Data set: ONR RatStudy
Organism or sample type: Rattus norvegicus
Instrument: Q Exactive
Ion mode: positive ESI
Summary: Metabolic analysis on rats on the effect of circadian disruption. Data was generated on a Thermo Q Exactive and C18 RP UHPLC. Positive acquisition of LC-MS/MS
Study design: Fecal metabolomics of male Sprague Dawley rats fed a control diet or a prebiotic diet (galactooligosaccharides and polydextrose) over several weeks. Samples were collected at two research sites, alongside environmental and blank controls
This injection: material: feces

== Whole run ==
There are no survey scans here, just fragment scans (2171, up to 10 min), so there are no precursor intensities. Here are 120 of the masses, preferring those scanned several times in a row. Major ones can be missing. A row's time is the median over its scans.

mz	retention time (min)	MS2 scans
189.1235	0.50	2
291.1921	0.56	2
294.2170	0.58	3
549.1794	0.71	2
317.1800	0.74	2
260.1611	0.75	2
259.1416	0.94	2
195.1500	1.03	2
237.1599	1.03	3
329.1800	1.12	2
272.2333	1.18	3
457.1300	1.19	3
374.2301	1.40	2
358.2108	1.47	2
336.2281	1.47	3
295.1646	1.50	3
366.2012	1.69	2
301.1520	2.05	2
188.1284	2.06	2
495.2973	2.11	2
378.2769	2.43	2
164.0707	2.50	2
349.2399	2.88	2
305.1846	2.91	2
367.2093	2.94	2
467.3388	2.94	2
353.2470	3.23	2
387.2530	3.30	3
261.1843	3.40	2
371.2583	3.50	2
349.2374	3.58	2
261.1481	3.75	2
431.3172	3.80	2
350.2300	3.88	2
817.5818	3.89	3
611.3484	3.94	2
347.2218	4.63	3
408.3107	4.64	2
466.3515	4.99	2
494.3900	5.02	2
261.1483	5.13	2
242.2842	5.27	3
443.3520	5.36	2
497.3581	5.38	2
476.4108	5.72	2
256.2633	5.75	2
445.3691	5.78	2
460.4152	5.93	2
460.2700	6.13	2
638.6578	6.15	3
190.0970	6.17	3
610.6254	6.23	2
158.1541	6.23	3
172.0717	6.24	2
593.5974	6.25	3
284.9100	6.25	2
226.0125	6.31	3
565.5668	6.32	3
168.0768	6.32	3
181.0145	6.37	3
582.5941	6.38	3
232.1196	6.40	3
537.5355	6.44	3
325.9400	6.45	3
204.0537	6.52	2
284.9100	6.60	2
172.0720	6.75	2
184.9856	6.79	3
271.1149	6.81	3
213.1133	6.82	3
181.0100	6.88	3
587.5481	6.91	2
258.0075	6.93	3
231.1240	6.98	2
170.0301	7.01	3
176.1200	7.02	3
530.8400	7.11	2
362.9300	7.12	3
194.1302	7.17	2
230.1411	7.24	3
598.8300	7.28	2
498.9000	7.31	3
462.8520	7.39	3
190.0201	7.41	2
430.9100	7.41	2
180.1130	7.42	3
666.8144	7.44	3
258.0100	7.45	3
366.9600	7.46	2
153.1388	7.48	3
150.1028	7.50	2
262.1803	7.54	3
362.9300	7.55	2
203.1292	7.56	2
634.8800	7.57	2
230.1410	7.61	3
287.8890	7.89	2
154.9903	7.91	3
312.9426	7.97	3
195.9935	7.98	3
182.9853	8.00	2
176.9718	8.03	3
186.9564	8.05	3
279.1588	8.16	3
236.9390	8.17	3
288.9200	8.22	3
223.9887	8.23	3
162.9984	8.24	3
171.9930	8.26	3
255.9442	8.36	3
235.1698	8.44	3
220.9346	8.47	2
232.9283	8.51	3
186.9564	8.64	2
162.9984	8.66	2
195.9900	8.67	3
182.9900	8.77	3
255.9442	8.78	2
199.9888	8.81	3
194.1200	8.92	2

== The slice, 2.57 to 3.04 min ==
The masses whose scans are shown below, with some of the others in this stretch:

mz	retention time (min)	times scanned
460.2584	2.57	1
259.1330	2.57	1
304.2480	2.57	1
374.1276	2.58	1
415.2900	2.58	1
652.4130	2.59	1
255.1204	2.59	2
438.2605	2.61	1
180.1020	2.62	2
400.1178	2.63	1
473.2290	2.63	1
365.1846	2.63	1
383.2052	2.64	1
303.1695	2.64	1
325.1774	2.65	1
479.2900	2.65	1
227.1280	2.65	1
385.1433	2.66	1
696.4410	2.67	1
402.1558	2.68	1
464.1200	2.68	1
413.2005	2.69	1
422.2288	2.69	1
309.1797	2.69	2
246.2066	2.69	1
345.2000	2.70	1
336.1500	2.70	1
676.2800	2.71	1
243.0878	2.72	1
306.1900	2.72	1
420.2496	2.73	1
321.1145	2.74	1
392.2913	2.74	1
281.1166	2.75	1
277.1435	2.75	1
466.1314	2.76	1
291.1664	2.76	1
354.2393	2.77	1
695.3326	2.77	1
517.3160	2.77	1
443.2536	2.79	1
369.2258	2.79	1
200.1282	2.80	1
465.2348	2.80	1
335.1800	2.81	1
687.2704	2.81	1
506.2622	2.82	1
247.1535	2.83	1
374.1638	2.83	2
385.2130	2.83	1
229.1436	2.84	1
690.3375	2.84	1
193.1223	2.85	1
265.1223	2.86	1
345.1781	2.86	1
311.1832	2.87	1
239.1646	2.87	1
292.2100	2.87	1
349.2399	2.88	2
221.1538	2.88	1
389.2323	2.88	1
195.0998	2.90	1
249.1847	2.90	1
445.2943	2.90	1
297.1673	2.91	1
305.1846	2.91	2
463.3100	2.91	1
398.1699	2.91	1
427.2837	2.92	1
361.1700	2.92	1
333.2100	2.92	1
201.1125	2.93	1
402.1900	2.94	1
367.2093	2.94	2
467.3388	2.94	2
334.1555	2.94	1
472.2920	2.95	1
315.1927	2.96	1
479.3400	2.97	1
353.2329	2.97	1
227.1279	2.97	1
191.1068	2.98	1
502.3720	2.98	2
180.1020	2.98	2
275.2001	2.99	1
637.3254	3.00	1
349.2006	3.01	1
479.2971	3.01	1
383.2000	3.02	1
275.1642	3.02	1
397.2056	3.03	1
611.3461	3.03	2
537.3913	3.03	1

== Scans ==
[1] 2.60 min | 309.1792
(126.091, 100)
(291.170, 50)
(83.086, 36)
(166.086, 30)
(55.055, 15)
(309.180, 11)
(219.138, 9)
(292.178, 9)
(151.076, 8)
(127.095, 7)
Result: Losses from the precursor: H2O to 291.170. Ranked ion formulas (unconfirmed): C16H25N2O4+, score 0.76. The first would be C16H24N2O4 as [M+H]+. Assuming C16H25N2O4+: assigned ions: 291.170 C16H23N2O3+, 219.138 C14H19O2+, 166.086 C9H12NO2+, 151.076 C9H11O2+, 126.091 C7H12NO+, 83.086 C6H11+, 55.055 C4H7+.

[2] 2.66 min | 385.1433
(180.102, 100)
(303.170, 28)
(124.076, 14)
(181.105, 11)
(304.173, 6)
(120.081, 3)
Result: Ranked ion formulas (unconfirmed): C17H25N2O6S+, score 0.23.

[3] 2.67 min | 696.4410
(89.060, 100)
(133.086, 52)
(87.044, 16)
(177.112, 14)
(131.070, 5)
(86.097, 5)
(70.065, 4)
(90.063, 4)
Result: Likely HO-PEG15-OH, OCCOCCOCCOCCOCCOCCOCCOCCOCCOCCOCCOCCOCCOCCOCCO (C30H62O16, [M+NH4]+). Likely class: Organooxygen compounds.
Ranked candidates for C30H62O16 [M+NH4]+: HO-PEG15-OH, OCCOCCOCCOCCOCCOCCOCCOCCOCCOCCOCCOCCOCCOCCOCCO (89%); none of these (11%)
Assigned peaks: 177.112 = C8H17O4+ from *CCOCCOCCOCCO; 133.086 = C6H13O3+ from *CCOCCOCCO; 131.070 = C6H11O3+; 89.060 = C4H9O2+ from *CCOCCO; 87.044 = C4H7O2+

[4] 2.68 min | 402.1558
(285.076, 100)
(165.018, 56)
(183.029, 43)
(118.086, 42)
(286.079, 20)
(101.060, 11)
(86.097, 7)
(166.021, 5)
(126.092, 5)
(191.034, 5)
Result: Tentative composition C21H24NO7+.
Assigned peaks: 285.076 = C16H13O5+; 191.034 = C10H7O4+; 183.029 = C8H7O5+; 165.018 = C8H5O4+; 101.060 = C5H9O2+

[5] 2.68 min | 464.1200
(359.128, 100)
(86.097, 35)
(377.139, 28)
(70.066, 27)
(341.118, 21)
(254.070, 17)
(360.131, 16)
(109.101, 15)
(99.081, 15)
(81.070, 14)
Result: Low-mass fragments fit 109.101 C8H13+, 86.097 C5H12N+, 81.070 C6H9+, 70.066 C4H8N+.

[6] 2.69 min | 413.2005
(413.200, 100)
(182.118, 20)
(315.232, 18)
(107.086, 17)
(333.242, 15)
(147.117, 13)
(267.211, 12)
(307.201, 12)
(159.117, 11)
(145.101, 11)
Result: Losses from the precursor: SO3 to 333.242. Low-mass fragments fit 159.117 C12H15+, 147.117 C11H15+, 145.101 C11H13+, 107.086 C8H11+. Ranked ion formulas (unconfirmed): C22H29N4O2S+, score 0.12.

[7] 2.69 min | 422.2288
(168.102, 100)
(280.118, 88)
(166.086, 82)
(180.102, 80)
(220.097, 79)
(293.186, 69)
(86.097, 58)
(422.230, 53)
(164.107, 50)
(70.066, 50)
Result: Ion C21H32N3O6+, likely [M+H]+ of C21H31N3O6; structure open. Likely class: Carboxylic acids and derivatives.
Assigned peaks: 422.230 = C21H32N3O6+ precursor; 293.186 = C16H25N2O3+; 280.118 = C14H18NO5+; 220.097 = C12H14NO3+; 180.102 = C10H14NO2+; 168.102 = C9H14NO2+; 166.086 = C9H12NO2+; 164.107 = C10H14NO+; 86.097 = C5H12N+; 70.066 = C4H8N+

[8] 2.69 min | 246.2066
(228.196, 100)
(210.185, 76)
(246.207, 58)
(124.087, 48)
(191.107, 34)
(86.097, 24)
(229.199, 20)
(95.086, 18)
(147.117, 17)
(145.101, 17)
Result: Ion C13H28NO3+, likely [M+H]+ of C13H27NO3; structure open.
Assigned peaks: 246.207 = C13H28NO3+ precursor; 228.196 = C13H26NO2+ (H2O lost); 210.185 = C13H24NO+ (2 H2O lost); 147.117 = C11H15+; 95.086 = C7H11+; 86.097 = C5H12N+

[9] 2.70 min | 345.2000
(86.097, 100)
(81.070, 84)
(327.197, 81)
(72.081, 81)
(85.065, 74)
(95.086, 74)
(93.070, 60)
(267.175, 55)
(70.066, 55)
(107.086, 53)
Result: Low-mass fragments fit 107.086 C8H11+, 95.086 C7H11+, 93.070 C7H9+, 86.097 C5H12N+, 81.070 C6H9+, 72.081 C4H10N+, 70.066 C4H8N+.

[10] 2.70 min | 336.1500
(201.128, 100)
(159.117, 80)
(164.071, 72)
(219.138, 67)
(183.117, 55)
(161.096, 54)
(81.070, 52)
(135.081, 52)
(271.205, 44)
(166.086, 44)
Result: Low-mass fragments fit 81.070 C6H9+.

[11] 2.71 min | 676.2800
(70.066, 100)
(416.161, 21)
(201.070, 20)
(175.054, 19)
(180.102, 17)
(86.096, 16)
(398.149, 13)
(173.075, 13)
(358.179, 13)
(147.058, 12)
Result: Tentative composition C35H42N5O7S+.
Assigned peaks: 180.102 = C10H14NO2+; 173.075 = C7H13N2OS+; 147.058 = C5H11N2OS+; 86.096 = C5H12N+; 70.066 = C4H8N+

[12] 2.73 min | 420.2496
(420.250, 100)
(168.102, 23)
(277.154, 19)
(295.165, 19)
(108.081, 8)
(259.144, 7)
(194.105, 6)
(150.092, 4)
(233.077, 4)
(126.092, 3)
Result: Low-mass fragments fit 108.081 C7H10N+. Ranked ion formulas (unconfirmed): C22H34N3O5+, score 0.16.

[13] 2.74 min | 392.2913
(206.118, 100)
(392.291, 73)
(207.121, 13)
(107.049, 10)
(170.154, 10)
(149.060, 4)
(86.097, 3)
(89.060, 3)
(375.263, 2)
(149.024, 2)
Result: Ion C22H38N3O3+, likely [M+H]+ of C22H37N3O3; structure open.
Assigned peaks: 392.291 = C22H38N3O3+ precursor; 206.118 = C12H16NO2+; 170.154 = C10H20NO+; 149.060 = C9H9O2+; 107.049 = C7H7O+

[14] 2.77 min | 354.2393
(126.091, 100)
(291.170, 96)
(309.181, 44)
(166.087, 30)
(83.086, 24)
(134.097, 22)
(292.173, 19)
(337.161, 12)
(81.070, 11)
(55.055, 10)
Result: Ion formula C18H32N3O4+; adduct and structure open.
Assigned peaks: 309.181 = C16H25N2O4+ (C2H7N lost); 291.170 = C16H23N2O3+; 166.087 = C9H12NO2+; 134.097 = C9H12N+; 126.091 = C7H12NO+; 83.086 = C6H11+; 81.070 = C6H9+; 55.055 = C4H7+

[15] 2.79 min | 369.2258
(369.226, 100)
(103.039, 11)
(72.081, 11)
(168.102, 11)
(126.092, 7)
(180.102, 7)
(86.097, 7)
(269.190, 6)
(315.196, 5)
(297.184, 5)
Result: Losses from the precursor: 3 H2O to 315.196. Low-mass fragments fit 103.039 C4H7O3+, 86.097 C5H12N+, 72.081 C4H10N+.

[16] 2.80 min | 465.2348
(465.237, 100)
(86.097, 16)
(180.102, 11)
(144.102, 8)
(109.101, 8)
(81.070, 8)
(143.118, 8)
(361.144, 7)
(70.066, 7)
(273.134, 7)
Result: Ion C25H34N2NaO5+, likely [M+Na]+ of C25H34N2O5; structure open. This ion alone may not settle the call.
Assigned peaks: 465.237 = C25H34N2NaO5+ precursor; 180.102 = C10H14NO2+; 144.102 = C7H14NO2+; 143.118 = C7H15N2O+; 109.101 = C8H13+; 86.097 = C5H12N+; 81.070 = C6H9+; 70.066 = C4H8N+

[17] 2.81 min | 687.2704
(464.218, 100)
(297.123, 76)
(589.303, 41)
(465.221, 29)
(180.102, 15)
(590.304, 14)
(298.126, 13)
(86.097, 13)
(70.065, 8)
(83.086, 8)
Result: Precursor ion composition C31H48N2O11PS+; no structure assigned.
Assigned peaks: 589.303 = C31H46N2O7P+ (H2O4S lost); 180.102 = C10H14NO2+; 86.097 = C5H12N+; 83.086 = C6H11+; 70.065 = C4H8N+

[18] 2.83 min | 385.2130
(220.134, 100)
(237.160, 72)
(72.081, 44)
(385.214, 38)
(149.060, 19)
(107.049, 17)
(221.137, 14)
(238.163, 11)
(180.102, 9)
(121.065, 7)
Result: Ion formula C22H29N2O4+; adduct and structure open.
Assigned peaks: 385.214 = C22H29N2O4+ precursor; 237.160 = C13H21N2O2+; 220.134 = C13H18NO2+; 180.102 = C10H14NO2+; 149.060 = C9H9O2+; 121.065 = C8H9O+; 107.049 = C7H7O+; 72.081 = C4H10N+

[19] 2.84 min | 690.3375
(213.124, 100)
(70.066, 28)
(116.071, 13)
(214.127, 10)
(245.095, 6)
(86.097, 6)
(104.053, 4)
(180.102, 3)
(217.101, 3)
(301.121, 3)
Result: Tentative composition C30H52N5O11S+. The call may need more than this one scan.
Ranked candidates for C30H51N5O11S [M+H]+: CSCCC(NCC(=O)C(O)C(O)C(O)CO)C(=O)NC(C)C(=O)NC(CC(C)C)C(=O)N1CCCC1C(=O)N1CCCC1C(=O)O (in silico) (13%); none of these (87%)
Assigned peaks: 213.124 = C10H17N2O3+; 116.071 = C5H10NO2+; 86.097 = C5H12N+; 70.066 = C4H8N+

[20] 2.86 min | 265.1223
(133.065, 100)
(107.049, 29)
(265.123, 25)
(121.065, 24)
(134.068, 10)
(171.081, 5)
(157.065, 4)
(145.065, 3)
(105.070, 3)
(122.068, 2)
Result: Ion formula C18H17O2+; adduct and structure open.
Assigned peaks: 265.123 = C18H17O2+ precursor; 171.081 = C12H11O+ (C6H6O lost); 157.065 = C11H9O+; 133.065 = C9H9O+; 121.065 = C8H9O+; 107.049 = C7H7O+

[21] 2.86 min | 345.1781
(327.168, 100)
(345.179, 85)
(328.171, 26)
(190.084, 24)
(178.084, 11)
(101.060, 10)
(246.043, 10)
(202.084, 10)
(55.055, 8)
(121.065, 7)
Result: Losses from the precursor: H2O to 327.168. Low-mass fragments fit 55.055 C4H7+. Ranked ion formulas (unconfirmed): C17H26N2NaO4+, score 0.20; C14H25N4O6+, score 0.14.

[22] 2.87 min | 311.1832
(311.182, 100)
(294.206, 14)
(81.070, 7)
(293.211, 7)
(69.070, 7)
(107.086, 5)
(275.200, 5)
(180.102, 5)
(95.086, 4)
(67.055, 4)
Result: Low-mass fragments fit 107.086 C8H11+, 95.086 C7H11+, 81.070 C6H9+, 69.070 C5H9+, 67.055 C5H7+.

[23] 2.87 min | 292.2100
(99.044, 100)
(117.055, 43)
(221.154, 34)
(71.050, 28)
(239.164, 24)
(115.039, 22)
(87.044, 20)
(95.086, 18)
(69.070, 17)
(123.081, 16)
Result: A weak lead: FA 14:1;O3, C14H26O5, [M+NH4]+.
Assigned peaks: 239.164 = C14H23O3+ (2 H2O + NH3 lost); 221.154 = C14H21O2+; 123.081 = C8H11O+; 117.055 = C5H9O3+; 115.039 = C5H7O3+; 99.044 = C5H7O2+; 95.086 = C7H11+; 87.044 = C4H7O2+; 71.050 = C4H7O+; 69.070 = C5H9+

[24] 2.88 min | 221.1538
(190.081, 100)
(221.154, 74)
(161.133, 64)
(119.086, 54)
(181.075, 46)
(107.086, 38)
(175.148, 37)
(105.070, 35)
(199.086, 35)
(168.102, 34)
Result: Ion formula C14H21O2+; adduct and structure open.
Assigned peaks: 221.154 = C14H21O2+ precursor; 175.148 = C13H19+ (CH2O2 lost); 161.133 = C12H17+ (C2H4O2 lost); 119.086 = C9H11+; 107.086 = C8H11+; 105.070 = C8H9+

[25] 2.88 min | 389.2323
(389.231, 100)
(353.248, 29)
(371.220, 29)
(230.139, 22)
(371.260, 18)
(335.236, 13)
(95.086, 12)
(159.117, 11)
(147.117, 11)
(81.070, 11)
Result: Losses from the precursor: H2O to 371.220. Low-mass fragments fit 159.117 C12H15+, 147.117 C11H15+, 95.086 C7H11+, 81.070 C6H9+.

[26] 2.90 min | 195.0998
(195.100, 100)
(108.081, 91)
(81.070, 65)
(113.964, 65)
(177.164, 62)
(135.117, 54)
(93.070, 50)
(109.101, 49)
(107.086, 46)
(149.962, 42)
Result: Tentative composition C9H16NaO3+. The call may need more than this one scan.

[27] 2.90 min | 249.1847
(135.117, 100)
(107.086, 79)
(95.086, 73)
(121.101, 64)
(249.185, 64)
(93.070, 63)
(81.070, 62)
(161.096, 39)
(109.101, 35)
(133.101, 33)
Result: Ion formula C16H25O2+; adduct and structure open.
Assigned peaks: 249.185 = C16H25O2+ precursor; 161.096 = C11H13O+ (C5H12O lost); 135.117 = C10H15+; 133.101 = C10H13+; 121.101 = C9H13+; 109.101 = C8H13+; 107.086 = C8H11+; 95.086 = C7H11+; 93.070 = C7H9+; 81.070 = C6H9+

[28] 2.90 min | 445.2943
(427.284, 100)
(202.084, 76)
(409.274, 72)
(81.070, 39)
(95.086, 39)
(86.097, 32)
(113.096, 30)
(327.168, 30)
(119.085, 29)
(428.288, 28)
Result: Losses from the precursor: H2O to 427.284, 2 H2O to 409.274. Low-mass fragments fit 119.085 C9H11+, 95.086 C7H11+, 86.097 C5H12N+, 81.070 C6H9+.

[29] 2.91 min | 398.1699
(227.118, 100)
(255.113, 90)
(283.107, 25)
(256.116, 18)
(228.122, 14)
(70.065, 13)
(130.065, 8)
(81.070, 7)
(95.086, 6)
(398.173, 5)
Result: Ion C21H24N3O5+, likely [M+H]+ of C21H23N3O5; structure open. Likely class: Carboxylic acids and derivatives.
Assigned peaks: 398.173 = C21H24N3O5+ precursor; 283.107 = C16H15N2O3+; 255.113 = C15H15N2O2+; 227.118 = C14H15N2O+; 130.065 = C9H8N+; 95.086 = C7H11+; 81.070 = C6H9+; 70.065 = C4H8N+

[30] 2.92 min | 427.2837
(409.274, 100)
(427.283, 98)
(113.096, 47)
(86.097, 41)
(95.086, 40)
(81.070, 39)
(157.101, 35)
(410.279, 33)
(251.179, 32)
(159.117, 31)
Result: Losses from the precursor: H2O to 409.274. Low-mass fragments fit 159.117 C12H15+, 157.101 C12H13+, 95.086 C7H11+, 86.097 C5H12N+, 81.070 C6H9+.

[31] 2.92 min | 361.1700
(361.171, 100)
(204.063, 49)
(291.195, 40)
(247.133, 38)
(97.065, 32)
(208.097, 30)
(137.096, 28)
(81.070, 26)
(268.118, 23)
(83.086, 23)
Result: Low-mass fragments fit 83.086 C6H11+, 81.070 C6H9+. Ranked ion formulas (unconfirmed): C18H25N4O2S+, score 0.10.

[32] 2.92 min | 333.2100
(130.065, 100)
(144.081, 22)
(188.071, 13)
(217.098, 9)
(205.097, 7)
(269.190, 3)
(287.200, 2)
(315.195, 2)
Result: Low-mass fragments fit 144.081 C10H10N+, 130.065 C9H8N+.

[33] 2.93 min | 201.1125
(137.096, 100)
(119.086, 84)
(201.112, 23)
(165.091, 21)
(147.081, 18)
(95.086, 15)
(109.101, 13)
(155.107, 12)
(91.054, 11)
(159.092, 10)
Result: Ion formula C10H17O4+; adduct and structure open.
Assigned peaks: 201.112 = C10H17O4+ precursor; 165.091 = C10H13O2+ (2 H2O lost); 155.107 = C9H15O2+ (CH2O2 lost); 147.081 = C10H11O+ (3 H2O lost); 137.096 = C9H13O+ (CH2O2 + H2O lost); 119.086 = C9H11+; 109.101 = C8H13+ (C2H4O4 lost); 95.086 = C7H11+; 91.054 = C7H7+

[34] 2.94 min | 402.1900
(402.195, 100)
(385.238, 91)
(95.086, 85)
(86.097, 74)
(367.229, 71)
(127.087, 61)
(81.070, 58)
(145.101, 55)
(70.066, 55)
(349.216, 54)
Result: Low-mass fragments fit 145.101 C11H13+, 95.086 C7H11+, 86.097 C5H12N+, 81.070 C6H9+, 70.066 C4H8N+.

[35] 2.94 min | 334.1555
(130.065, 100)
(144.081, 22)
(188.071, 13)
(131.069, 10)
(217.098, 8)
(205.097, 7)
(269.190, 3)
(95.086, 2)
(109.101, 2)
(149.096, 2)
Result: [M+H]+ of C20H19N3O2; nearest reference O=C(O)C(Cc1c[nH]c2ccccc12)NCc1c[nH]c2ccccc12, or a close isomer.
Assigned peaks: 217.098 = C12H13N2O2+; 205.097 = C11H13N2O2+; 188.071 = C11H10NO2+; 144.081 = C10H10N+; 130.065 = C9H8N+

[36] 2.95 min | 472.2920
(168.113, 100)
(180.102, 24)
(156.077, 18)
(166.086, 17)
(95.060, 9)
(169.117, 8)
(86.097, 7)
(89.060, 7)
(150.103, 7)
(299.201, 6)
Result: Tentative composition C24H42NO8+. The call may need more than this one scan.

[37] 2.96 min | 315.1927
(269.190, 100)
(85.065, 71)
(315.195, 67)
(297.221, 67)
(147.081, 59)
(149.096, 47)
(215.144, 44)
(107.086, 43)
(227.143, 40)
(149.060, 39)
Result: Tentative composition C20H27O3+.
Assigned peaks: 315.195 = C20H27O3+ precursor; 269.190 = C19H25O+ (CH2O2 lost); 227.143 = C16H19O+ (C4H8O2 lost); 215.144 = C15H19O+; 149.096 = C10H13O+; 149.060 = C9H9O2+; 147.081 = C10H11O+; 107.086 = C8H11+; 85.065 = C5H9O+

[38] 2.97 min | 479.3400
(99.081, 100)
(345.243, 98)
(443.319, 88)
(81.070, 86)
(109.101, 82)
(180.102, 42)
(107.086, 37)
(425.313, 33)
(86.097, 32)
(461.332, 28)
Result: Losses from the precursor: H2O to 461.332, 2 H2O to 443.319. Low-mass fragments fit 109.101 C8H13+, 107.086 C8H11+, 86.097 C5H12N+, 81.070 C6H9+.

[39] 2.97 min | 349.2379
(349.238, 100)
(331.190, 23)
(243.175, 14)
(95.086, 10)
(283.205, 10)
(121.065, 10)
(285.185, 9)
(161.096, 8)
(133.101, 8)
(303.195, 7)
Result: Ion formula C21H33O4+; adduct and structure open.
Assigned peaks: 349.238 = C21H33O4+ precursor; 303.195 = C19H27O3+ (C2H6O lost); 285.185 = C19H25O2+; 283.205 = C20H27O+; 243.175 = C17H23O+; 161.096 = C11H13O+; 133.101 = C10H13+; 121.065 = C8H9O+; 95.086 = C7H11+

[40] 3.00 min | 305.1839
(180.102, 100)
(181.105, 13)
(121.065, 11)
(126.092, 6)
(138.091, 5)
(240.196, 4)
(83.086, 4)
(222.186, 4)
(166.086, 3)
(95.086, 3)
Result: Tentative composition C17H25N2O3+. This scan alone may not settle the call.
Assigned peaks: 180.102 = C10H14NO2+; 138.091 = C8H12NO+; 126.092 = C7H12NO+; 121.065 = C8H9O+

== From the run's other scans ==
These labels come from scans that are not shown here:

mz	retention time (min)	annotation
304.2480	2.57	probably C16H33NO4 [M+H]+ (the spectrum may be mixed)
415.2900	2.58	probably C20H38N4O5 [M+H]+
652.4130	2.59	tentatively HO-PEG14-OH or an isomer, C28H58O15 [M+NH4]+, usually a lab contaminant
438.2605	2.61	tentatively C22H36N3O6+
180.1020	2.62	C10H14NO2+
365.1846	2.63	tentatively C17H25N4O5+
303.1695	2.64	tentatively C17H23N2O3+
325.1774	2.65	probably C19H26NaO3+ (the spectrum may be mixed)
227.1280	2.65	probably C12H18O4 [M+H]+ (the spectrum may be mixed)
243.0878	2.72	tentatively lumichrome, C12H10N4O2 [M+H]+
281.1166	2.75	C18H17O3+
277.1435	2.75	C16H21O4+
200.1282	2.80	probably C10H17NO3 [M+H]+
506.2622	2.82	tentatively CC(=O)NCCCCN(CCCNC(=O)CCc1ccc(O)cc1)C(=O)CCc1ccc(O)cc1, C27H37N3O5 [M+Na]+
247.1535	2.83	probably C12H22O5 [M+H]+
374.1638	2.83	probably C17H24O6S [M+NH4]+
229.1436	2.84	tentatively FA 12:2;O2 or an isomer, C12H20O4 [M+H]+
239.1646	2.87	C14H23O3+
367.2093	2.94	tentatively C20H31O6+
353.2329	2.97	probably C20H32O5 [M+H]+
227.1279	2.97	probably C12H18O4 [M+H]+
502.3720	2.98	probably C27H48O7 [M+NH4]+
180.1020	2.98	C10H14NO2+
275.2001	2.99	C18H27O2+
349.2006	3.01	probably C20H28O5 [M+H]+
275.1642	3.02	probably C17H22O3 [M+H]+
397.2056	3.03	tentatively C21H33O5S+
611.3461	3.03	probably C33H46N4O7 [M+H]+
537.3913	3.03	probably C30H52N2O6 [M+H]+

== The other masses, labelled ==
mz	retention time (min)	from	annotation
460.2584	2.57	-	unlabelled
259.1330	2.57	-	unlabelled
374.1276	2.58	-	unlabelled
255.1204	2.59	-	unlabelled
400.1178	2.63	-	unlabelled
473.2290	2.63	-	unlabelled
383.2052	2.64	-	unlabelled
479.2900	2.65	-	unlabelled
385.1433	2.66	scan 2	unlabelled
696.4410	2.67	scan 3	likely HO-PEG15-OH, C30H62O16 [M+NH4]+, usually a lab contaminant
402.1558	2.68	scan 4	tentatively C21H24NO7+
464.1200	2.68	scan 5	unlabelled
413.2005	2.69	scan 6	unlabelled
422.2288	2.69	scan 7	probably C21H31N3O6 [M+H]+
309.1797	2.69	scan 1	unlabelled
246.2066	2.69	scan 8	probably C13H27NO3 [M+H]+
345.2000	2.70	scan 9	unlabelled
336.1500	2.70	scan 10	unlabelled
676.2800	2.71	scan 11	tentatively C35H42N5O7S+
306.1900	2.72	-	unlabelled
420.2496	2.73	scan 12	unlabelled
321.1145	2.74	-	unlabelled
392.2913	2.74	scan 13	probably C22H37N3O3 [M+H]+
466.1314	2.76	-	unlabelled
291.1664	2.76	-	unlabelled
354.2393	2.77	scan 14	C18H32N3O4+
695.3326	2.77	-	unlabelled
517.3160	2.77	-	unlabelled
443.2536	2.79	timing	probably [M+H]+ of the molecule that gives 465.2348 (C25H34N2O5)
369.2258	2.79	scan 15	unlabelled
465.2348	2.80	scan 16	probably C25H34N2O5 [M+Na]+
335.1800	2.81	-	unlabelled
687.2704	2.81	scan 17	C31H48N2O11PS+
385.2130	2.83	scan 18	C22H29N2O4+
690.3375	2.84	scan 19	tentatively C30H52N5O11S+
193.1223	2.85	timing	probably [M+H-2H2O]+ of the molecule that gives 229.1436 (tentatively FA 12:2;O2 or an isomer)
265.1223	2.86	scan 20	C18H17O2+
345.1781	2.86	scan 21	unlabelled
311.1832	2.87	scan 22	unlabelled
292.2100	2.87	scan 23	tentatively FA 14:1;O3, C14H26O5 [M+NH4]+
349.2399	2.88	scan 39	C21H33O4+
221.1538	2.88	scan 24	C14H21O2+
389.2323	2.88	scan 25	unlabelled
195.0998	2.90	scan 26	tentatively C9H16NaO3+
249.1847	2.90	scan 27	C16H25O2+
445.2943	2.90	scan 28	unlabelled
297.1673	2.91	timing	probably [M+Na]+ of the molecule that gives 292.2100 (tentatively FA 14:1;O3)
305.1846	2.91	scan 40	tentatively C17H25N2O3+
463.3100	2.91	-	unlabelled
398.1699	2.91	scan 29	probably C21H23N3O5 [M+H]+
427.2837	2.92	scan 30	unlabelled
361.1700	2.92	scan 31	unlabelled
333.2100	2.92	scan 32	unlabelled
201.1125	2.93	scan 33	C10H17O4+
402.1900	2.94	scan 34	unlabelled
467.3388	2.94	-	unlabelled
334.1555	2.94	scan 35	tentatively O=C(O)C(Cc1c[nH]c2ccccc12)NCc1c[nH]c2ccccc12 or an isomer, C20H19N3O2 [M+H]+
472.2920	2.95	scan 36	tentatively C24H42NO8+
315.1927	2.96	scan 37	tentatively C20H27O3+
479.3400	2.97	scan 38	unlabelled
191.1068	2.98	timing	probably [M+H-2H2O]+ of the molecule that gives 227.1279 (C12H18O4)
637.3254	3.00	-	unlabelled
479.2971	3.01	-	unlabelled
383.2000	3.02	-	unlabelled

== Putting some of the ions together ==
- At 2.80 min, 2 masses probably come from one molecule, C25H34N2O5: 465.2348 [M+Na]+ and 443.2536 [M+H]+.
- At 2.84 min, 2 masses probably come from one molecule, tentatively FA 12:2;O2 or an isomer (C12H20O4): 229.1436 [M+H]+ and 193.1223 [M+H-2H2O]+.
- At 2.87 min, 2 masses probably come from one molecule, tentatively FA 14:1;O3 (C14H26O5): 292.2100 [M+NH4]+ and 297.1673 [M+Na]+.
- At 2.97 min, 2 masses probably come from one molecule, C12H18O4: 227.1279 [M+H]+ and 191.1068 [M+H-2H2O]+.